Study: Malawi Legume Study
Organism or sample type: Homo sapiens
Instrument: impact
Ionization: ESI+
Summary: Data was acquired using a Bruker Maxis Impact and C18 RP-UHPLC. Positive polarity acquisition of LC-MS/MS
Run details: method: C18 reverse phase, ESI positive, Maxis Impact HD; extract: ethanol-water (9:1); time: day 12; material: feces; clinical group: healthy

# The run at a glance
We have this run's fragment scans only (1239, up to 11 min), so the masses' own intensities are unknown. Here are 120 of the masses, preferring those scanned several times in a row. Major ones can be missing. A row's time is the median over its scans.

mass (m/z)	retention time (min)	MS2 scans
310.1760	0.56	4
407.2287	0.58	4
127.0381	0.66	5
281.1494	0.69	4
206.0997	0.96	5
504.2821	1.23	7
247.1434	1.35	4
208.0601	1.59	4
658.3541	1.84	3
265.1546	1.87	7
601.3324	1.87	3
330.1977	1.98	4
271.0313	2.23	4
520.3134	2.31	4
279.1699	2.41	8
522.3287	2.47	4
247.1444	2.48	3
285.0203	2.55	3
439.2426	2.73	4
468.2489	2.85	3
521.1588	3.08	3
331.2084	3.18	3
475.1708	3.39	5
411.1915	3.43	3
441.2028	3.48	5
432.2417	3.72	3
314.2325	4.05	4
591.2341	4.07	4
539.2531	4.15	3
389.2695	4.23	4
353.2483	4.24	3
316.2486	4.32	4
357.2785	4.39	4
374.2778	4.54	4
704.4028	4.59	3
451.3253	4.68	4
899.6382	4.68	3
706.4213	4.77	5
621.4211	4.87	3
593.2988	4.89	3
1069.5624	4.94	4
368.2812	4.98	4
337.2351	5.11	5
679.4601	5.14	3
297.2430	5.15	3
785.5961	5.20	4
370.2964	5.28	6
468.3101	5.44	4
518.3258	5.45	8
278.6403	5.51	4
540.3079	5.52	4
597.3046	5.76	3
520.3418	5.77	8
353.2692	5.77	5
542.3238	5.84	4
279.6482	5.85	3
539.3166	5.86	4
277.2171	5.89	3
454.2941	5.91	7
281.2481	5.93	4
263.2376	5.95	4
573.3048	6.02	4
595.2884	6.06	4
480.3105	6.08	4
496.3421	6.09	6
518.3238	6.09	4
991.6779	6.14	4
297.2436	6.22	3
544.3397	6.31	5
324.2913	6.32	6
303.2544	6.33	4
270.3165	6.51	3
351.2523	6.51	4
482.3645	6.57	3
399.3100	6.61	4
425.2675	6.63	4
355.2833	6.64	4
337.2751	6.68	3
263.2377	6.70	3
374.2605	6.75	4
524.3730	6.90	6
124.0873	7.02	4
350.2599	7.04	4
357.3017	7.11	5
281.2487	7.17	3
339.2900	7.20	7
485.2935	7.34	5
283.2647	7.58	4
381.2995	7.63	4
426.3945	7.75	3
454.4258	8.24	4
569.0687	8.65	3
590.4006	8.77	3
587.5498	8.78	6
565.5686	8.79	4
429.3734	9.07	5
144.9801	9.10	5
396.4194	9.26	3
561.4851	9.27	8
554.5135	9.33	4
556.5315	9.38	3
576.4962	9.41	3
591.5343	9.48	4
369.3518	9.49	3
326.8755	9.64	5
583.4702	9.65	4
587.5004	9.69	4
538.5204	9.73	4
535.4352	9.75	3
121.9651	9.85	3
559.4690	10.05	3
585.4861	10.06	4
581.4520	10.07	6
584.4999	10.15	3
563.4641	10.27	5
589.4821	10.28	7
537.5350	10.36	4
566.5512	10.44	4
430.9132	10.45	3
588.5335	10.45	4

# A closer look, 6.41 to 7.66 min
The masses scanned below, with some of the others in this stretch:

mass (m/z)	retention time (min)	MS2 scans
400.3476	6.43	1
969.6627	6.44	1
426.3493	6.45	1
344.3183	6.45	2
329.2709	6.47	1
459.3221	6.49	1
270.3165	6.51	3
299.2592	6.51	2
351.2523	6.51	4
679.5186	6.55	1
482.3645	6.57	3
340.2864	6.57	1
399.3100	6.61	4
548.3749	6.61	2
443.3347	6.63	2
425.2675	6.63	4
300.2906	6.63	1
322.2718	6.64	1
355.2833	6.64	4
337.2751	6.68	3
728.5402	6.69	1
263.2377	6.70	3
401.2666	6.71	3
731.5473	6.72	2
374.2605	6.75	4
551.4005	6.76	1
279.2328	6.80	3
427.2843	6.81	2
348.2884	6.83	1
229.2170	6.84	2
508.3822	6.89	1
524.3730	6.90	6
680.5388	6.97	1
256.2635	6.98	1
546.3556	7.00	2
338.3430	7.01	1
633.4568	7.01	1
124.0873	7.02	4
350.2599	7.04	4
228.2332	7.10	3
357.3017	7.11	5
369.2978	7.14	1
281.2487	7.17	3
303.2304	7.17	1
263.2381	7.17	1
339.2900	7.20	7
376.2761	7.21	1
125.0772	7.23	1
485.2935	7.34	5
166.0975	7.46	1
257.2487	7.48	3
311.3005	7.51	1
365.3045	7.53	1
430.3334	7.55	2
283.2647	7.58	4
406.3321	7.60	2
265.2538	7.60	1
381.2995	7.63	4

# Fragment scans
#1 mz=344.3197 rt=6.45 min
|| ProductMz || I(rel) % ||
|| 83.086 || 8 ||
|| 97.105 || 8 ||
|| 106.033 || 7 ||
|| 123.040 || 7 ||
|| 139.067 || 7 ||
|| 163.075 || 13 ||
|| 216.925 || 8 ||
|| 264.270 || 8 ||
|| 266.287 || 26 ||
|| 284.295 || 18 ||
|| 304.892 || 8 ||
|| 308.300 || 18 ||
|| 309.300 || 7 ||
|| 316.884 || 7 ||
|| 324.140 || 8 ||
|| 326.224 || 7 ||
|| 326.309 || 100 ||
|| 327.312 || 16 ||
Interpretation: Ion formula C20H42NO3+; adduct and structure open. A better scan would help confirm this.

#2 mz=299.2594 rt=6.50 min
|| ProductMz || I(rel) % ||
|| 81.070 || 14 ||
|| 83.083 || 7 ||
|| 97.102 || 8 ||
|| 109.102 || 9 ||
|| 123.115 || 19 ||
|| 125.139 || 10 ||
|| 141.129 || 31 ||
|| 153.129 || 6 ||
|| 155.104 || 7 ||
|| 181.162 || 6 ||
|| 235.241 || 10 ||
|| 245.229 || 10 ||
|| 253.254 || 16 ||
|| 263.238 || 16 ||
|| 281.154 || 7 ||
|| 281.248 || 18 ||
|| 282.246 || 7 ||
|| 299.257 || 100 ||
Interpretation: Ion formula C18H35O3+; adduct and structure open.

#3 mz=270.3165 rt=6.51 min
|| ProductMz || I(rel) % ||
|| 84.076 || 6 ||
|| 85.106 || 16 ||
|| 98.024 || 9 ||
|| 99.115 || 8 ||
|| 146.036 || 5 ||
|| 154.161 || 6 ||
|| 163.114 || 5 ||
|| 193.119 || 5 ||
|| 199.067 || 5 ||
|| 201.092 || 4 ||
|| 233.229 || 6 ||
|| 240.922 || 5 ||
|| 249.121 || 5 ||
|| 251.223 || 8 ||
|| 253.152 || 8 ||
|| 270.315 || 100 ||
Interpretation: Ion formula probably C18H40N+.

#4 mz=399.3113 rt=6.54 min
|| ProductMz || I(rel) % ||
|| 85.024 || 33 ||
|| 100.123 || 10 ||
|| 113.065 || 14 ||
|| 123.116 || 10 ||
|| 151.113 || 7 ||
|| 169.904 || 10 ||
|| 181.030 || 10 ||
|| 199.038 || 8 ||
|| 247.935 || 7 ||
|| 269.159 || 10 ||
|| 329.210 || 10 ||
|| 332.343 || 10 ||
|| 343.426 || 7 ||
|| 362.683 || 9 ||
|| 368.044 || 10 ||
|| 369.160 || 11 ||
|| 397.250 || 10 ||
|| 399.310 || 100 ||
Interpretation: Ion formula probably C21H44NaO5+. This ion alone may not settle the call.

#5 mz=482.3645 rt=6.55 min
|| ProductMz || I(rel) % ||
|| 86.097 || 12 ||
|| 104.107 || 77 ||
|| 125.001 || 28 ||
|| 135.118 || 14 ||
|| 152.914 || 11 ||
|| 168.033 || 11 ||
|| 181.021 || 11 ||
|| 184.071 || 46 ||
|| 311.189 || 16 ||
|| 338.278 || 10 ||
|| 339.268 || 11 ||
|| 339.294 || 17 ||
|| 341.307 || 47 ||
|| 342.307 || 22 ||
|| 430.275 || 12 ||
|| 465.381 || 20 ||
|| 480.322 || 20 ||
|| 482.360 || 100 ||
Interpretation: Ion formula C24H53NO6P+; adduct and structure open. A better scan would help confirm this.

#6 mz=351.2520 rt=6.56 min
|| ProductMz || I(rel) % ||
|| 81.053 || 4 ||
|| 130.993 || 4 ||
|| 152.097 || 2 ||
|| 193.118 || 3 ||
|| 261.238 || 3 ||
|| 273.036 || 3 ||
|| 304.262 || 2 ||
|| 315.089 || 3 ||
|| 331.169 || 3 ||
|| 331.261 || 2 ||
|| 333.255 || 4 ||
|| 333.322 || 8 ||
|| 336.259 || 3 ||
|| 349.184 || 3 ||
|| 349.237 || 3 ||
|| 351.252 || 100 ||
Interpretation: Ion formula C19H36NaO4+; adduct and structure open. This ion alone may not settle the call.

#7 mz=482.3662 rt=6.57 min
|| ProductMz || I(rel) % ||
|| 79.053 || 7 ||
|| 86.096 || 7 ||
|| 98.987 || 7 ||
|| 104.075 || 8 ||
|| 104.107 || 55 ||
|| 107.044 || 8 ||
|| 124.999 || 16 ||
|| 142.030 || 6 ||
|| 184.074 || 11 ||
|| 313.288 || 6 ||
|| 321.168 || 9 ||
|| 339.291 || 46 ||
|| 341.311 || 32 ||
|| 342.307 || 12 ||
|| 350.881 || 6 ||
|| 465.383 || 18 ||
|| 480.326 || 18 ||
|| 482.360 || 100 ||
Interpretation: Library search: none. No formula scored well. By mass alone: 104.107 C5H14NO+, 86.096 C5H12N+. Often a marker: 104.107 (choline); isomers are possible.

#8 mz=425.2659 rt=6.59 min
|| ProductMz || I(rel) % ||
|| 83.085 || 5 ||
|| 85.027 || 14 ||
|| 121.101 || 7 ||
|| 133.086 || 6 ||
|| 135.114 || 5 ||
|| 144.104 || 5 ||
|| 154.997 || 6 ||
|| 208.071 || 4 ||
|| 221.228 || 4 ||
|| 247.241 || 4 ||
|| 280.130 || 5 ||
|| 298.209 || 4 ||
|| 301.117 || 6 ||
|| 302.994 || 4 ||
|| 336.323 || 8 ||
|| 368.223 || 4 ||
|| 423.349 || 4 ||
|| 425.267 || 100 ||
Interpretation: Ion formula probably C27H37O4+. A better scan would help confirm this.

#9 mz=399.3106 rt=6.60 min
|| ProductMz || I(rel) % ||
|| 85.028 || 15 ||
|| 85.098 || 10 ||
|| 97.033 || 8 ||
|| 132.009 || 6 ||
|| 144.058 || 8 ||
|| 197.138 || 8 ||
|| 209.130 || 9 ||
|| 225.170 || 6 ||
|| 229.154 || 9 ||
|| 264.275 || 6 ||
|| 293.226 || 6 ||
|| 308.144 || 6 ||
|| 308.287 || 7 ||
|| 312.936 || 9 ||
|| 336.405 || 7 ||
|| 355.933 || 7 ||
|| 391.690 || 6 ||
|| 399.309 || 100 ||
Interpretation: Ion formula probably C21H44NaO5+. This ion alone may not settle the call.

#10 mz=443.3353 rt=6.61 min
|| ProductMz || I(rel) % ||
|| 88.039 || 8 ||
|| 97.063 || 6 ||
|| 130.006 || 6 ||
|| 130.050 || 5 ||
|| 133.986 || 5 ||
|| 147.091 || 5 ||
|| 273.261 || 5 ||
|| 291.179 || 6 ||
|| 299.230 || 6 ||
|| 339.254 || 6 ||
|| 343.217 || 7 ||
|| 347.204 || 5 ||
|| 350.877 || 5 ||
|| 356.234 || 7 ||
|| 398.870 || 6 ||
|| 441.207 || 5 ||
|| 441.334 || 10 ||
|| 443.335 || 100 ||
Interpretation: Ion formula C23H48NaO6+; adduct and structure open. This ion alone may not settle the call.

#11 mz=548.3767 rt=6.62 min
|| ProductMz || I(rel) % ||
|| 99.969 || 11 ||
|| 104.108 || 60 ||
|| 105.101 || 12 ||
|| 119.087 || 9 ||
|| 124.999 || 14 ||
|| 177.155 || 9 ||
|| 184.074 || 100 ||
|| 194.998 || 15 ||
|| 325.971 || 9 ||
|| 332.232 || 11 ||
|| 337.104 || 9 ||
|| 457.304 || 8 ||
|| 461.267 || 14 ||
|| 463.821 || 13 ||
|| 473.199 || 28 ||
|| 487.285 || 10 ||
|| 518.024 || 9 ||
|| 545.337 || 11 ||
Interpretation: Probably LPC 20:2, C28H54NO7P, as [M+H]+. A better scan would help confirm this. Estimated probability 0.70.
Annotated peaks: 461.267: C23H42O7P+ (loss of C5H13N) | 457.304: C25H46O5P+ (loss of C3H9NO2) | 332.232: C17H35NO3P+ | 124.999: C2H6O4P+ | 104.108: C5H14NO+

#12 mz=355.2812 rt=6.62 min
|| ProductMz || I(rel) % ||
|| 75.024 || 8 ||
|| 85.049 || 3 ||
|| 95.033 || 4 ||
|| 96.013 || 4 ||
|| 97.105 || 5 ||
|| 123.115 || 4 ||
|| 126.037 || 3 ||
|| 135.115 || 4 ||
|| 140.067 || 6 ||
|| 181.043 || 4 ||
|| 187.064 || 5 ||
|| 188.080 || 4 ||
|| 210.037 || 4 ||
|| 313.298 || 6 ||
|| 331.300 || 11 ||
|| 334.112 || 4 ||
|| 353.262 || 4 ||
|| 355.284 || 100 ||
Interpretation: Ion formula C19H40NaO4+; adduct and structure open. This ion alone may not settle the call.

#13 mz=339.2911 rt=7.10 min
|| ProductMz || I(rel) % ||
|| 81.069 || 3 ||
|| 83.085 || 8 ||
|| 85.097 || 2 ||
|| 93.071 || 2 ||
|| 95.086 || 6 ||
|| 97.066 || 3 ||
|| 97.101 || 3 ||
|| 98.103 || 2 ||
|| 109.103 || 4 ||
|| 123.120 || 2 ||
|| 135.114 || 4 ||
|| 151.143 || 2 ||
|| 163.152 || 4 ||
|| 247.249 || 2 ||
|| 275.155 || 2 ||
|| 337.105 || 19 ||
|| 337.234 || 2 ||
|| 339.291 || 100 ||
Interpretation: Ion formula C21H39O3+; adduct and structure open.

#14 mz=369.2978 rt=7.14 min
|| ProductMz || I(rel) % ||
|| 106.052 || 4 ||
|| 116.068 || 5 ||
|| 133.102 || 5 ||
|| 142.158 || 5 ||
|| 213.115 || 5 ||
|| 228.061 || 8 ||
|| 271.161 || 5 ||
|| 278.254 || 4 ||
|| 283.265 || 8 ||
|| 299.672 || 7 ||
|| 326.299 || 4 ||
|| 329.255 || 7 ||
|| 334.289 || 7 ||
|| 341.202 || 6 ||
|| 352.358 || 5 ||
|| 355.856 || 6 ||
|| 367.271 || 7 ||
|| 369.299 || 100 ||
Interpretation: Ion formula probably C22H41O4+. A better scan would help confirm this.

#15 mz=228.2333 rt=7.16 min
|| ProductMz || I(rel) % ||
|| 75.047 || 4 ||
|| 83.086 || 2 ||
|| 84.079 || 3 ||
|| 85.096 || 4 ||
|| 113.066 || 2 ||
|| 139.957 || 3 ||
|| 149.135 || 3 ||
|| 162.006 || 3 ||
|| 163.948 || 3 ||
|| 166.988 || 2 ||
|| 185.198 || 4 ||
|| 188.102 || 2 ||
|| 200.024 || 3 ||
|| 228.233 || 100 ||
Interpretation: Ion formula C14H30NO+; adduct and structure open. A better scan would help confirm this.

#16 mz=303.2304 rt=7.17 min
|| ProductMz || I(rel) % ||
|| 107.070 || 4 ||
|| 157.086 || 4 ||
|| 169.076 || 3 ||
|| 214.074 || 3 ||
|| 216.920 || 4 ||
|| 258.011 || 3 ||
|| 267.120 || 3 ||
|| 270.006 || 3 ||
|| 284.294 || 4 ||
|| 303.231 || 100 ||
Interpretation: Ion formula C20H31O2+; adduct and structure open. A better scan would help confirm this.

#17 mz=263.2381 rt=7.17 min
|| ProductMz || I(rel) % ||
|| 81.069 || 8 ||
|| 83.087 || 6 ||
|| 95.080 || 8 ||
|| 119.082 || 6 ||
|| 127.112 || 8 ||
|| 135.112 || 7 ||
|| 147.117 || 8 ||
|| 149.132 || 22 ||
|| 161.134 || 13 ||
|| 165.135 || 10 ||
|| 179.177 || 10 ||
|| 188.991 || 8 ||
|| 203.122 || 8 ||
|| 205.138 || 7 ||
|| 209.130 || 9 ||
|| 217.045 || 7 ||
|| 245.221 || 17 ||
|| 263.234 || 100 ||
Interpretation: Ion formula C18H31O+; adduct and structure open.

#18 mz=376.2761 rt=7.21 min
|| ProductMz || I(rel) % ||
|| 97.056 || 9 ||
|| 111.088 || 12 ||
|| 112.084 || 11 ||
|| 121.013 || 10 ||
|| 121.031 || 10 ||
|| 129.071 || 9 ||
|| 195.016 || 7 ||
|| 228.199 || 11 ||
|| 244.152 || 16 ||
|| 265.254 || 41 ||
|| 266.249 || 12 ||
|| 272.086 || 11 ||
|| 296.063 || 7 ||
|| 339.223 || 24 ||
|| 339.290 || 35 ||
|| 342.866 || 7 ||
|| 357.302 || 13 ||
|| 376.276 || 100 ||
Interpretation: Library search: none. No formula scored well.

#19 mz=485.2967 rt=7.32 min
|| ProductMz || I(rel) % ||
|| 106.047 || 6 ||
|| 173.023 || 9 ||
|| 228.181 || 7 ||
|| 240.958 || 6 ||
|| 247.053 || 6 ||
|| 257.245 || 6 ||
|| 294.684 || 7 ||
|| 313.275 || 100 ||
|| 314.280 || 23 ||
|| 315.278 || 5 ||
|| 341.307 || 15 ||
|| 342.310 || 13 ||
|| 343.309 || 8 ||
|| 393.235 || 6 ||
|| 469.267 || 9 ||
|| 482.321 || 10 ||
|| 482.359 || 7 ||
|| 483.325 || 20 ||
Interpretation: Ion formula probably C26H45O6S+. A better scan would help confirm this.

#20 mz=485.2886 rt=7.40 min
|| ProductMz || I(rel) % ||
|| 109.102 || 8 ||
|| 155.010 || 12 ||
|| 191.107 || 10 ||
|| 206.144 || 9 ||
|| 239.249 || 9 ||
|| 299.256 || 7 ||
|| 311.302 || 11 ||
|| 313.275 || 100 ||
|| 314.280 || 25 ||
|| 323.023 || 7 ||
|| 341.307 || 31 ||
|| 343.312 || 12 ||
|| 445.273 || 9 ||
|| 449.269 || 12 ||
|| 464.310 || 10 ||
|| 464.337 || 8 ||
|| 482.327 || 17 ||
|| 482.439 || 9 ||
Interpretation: Ion formula C22H46O9P+; adduct and structure open.

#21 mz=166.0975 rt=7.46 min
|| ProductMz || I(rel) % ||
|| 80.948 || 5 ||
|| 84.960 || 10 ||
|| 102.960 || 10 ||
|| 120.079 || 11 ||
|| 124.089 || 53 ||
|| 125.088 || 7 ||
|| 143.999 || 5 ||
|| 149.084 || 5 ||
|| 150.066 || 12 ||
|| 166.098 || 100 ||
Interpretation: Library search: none. Candidate ion formulas, none certain: C8H12N3O+, score 0.12.

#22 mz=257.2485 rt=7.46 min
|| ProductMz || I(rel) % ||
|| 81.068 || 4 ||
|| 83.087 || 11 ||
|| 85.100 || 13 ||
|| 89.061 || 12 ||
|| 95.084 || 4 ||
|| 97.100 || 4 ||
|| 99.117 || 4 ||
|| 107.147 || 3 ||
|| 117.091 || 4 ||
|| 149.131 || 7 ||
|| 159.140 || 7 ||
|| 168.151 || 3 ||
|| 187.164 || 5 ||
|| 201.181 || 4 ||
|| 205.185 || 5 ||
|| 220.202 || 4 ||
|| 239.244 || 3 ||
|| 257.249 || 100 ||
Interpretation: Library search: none. No formula scored well. By mass alone: 99.117 C7H15+, 97.100 C7H13+, 89.061 C4H9O2+, 85.100 C6H13+. Often a marker: 89.061 (polyethylene glycol unit); isomers are possible.

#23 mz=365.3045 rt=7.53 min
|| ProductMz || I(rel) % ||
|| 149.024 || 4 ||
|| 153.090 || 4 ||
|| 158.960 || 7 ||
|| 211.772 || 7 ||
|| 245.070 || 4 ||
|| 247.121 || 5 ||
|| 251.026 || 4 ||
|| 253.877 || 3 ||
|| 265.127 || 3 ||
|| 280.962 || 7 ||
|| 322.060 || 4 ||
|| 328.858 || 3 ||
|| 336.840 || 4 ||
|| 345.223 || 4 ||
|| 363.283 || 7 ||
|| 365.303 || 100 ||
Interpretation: Ion formula probably C23H41O3+. A better scan would help confirm this.

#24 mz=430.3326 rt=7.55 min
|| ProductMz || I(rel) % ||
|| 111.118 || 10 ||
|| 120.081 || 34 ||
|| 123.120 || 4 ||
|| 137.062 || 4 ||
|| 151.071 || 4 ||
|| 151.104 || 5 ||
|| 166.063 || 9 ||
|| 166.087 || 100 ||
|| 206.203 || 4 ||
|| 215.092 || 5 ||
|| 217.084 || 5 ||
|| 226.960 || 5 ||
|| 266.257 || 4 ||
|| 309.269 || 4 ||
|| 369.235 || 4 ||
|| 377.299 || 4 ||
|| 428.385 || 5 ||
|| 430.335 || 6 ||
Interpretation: Ion formula C27H44NO3+; adduct and structure open. Estimated probability 0.99.
Annotated peaks: 217.084: C13H13O3+ | 166.087: C9H12NO2+ | 120.081: C8H10N+

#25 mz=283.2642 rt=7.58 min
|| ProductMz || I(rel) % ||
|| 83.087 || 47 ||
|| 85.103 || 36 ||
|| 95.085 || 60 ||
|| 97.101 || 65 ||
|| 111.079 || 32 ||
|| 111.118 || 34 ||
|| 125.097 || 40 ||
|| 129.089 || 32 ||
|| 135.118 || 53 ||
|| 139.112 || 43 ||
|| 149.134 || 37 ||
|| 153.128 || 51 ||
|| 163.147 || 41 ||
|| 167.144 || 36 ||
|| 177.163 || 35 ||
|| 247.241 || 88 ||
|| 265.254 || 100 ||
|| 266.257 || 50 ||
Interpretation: Ion formula C18H35O2+; adduct and structure open. Estimated probability 1.00.
Annotated peaks: 247.241: C18H31+ (loss of 2 H2O) | 153.128: C10H17O+ | 139.112: C9H15O+ | 135.118: C10H15+ | 129.089: C7H13O2+ | 125.097: C8H13O+ | 111.079: C7H11O+ | 97.101: C7H13+ | 95.085: C7H11+

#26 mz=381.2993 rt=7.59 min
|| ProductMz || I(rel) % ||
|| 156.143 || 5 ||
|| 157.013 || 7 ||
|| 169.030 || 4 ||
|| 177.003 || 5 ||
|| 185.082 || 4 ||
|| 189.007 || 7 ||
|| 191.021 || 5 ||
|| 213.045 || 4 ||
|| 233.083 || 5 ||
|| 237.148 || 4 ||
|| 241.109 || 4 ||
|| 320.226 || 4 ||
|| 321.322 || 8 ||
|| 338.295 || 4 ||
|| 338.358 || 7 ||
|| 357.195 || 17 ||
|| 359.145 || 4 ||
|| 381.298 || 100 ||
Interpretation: Ion formula probably C23H41O4+. A better scan would help confirm this.

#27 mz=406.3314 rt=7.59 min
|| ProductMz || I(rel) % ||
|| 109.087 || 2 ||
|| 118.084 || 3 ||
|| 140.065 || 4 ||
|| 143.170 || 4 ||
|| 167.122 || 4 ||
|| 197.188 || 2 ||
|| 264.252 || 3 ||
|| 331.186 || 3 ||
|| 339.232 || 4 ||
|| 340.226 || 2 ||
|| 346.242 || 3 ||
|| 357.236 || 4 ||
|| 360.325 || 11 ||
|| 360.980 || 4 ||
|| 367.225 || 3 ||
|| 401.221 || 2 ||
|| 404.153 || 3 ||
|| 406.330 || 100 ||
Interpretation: Ion formula probably C25H44NO3+.

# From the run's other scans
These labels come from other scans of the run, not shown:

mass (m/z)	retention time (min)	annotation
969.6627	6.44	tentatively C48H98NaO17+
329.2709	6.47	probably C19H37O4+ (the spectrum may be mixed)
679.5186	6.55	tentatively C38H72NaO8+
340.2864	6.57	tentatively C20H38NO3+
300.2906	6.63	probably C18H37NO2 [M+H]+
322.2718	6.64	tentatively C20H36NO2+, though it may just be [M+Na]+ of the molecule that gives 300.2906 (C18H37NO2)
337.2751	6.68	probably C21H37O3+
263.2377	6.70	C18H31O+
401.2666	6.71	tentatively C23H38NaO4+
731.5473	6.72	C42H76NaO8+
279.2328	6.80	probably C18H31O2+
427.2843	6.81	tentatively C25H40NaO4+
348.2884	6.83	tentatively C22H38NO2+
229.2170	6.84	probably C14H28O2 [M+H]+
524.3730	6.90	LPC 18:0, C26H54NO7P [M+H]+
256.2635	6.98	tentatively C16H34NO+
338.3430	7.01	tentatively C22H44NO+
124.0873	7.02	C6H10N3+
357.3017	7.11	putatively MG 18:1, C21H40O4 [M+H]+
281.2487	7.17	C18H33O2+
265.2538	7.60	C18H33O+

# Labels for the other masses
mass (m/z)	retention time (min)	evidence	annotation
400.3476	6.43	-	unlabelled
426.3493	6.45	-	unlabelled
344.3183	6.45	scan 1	probably C20H42NO3+
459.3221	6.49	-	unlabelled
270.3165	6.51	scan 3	tentatively C18H40N+
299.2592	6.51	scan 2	probably C18H35O3+
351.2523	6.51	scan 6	probably C19H36NaO4+
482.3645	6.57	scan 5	probably C24H53NO6P+
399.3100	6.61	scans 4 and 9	tentatively C21H44NaO5+
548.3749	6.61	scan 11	likely LPC 20:2, C28H54NO7P [M+H]+
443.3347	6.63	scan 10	probably C23H48NaO6+
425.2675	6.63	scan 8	tentatively C27H37O4+
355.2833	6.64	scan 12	probably C19H40NaO4+
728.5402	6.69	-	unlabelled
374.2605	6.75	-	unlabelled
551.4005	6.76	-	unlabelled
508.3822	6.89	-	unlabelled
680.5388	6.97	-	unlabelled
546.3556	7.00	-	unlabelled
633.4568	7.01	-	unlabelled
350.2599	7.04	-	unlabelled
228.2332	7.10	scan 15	probably C14H30NO+
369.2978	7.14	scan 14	tentatively C22H41O4+
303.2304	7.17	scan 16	probably C20H31O2+
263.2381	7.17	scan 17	probably C18H31O+
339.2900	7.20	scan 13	probably C21H39O3+
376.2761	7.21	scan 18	unlabelled
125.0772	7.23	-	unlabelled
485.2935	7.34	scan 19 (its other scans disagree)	tentatively C26H45O6S+
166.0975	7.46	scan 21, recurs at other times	unlabelled (perhaps background, or a peak's tail)
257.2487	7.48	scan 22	unlabelled
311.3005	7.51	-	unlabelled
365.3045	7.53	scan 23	tentatively C23H41O3+
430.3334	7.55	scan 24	C27H44NO3+
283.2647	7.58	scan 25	C18H35O2+
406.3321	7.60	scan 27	tentatively C25H44NO3+
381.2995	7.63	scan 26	tentatively C23H41O4+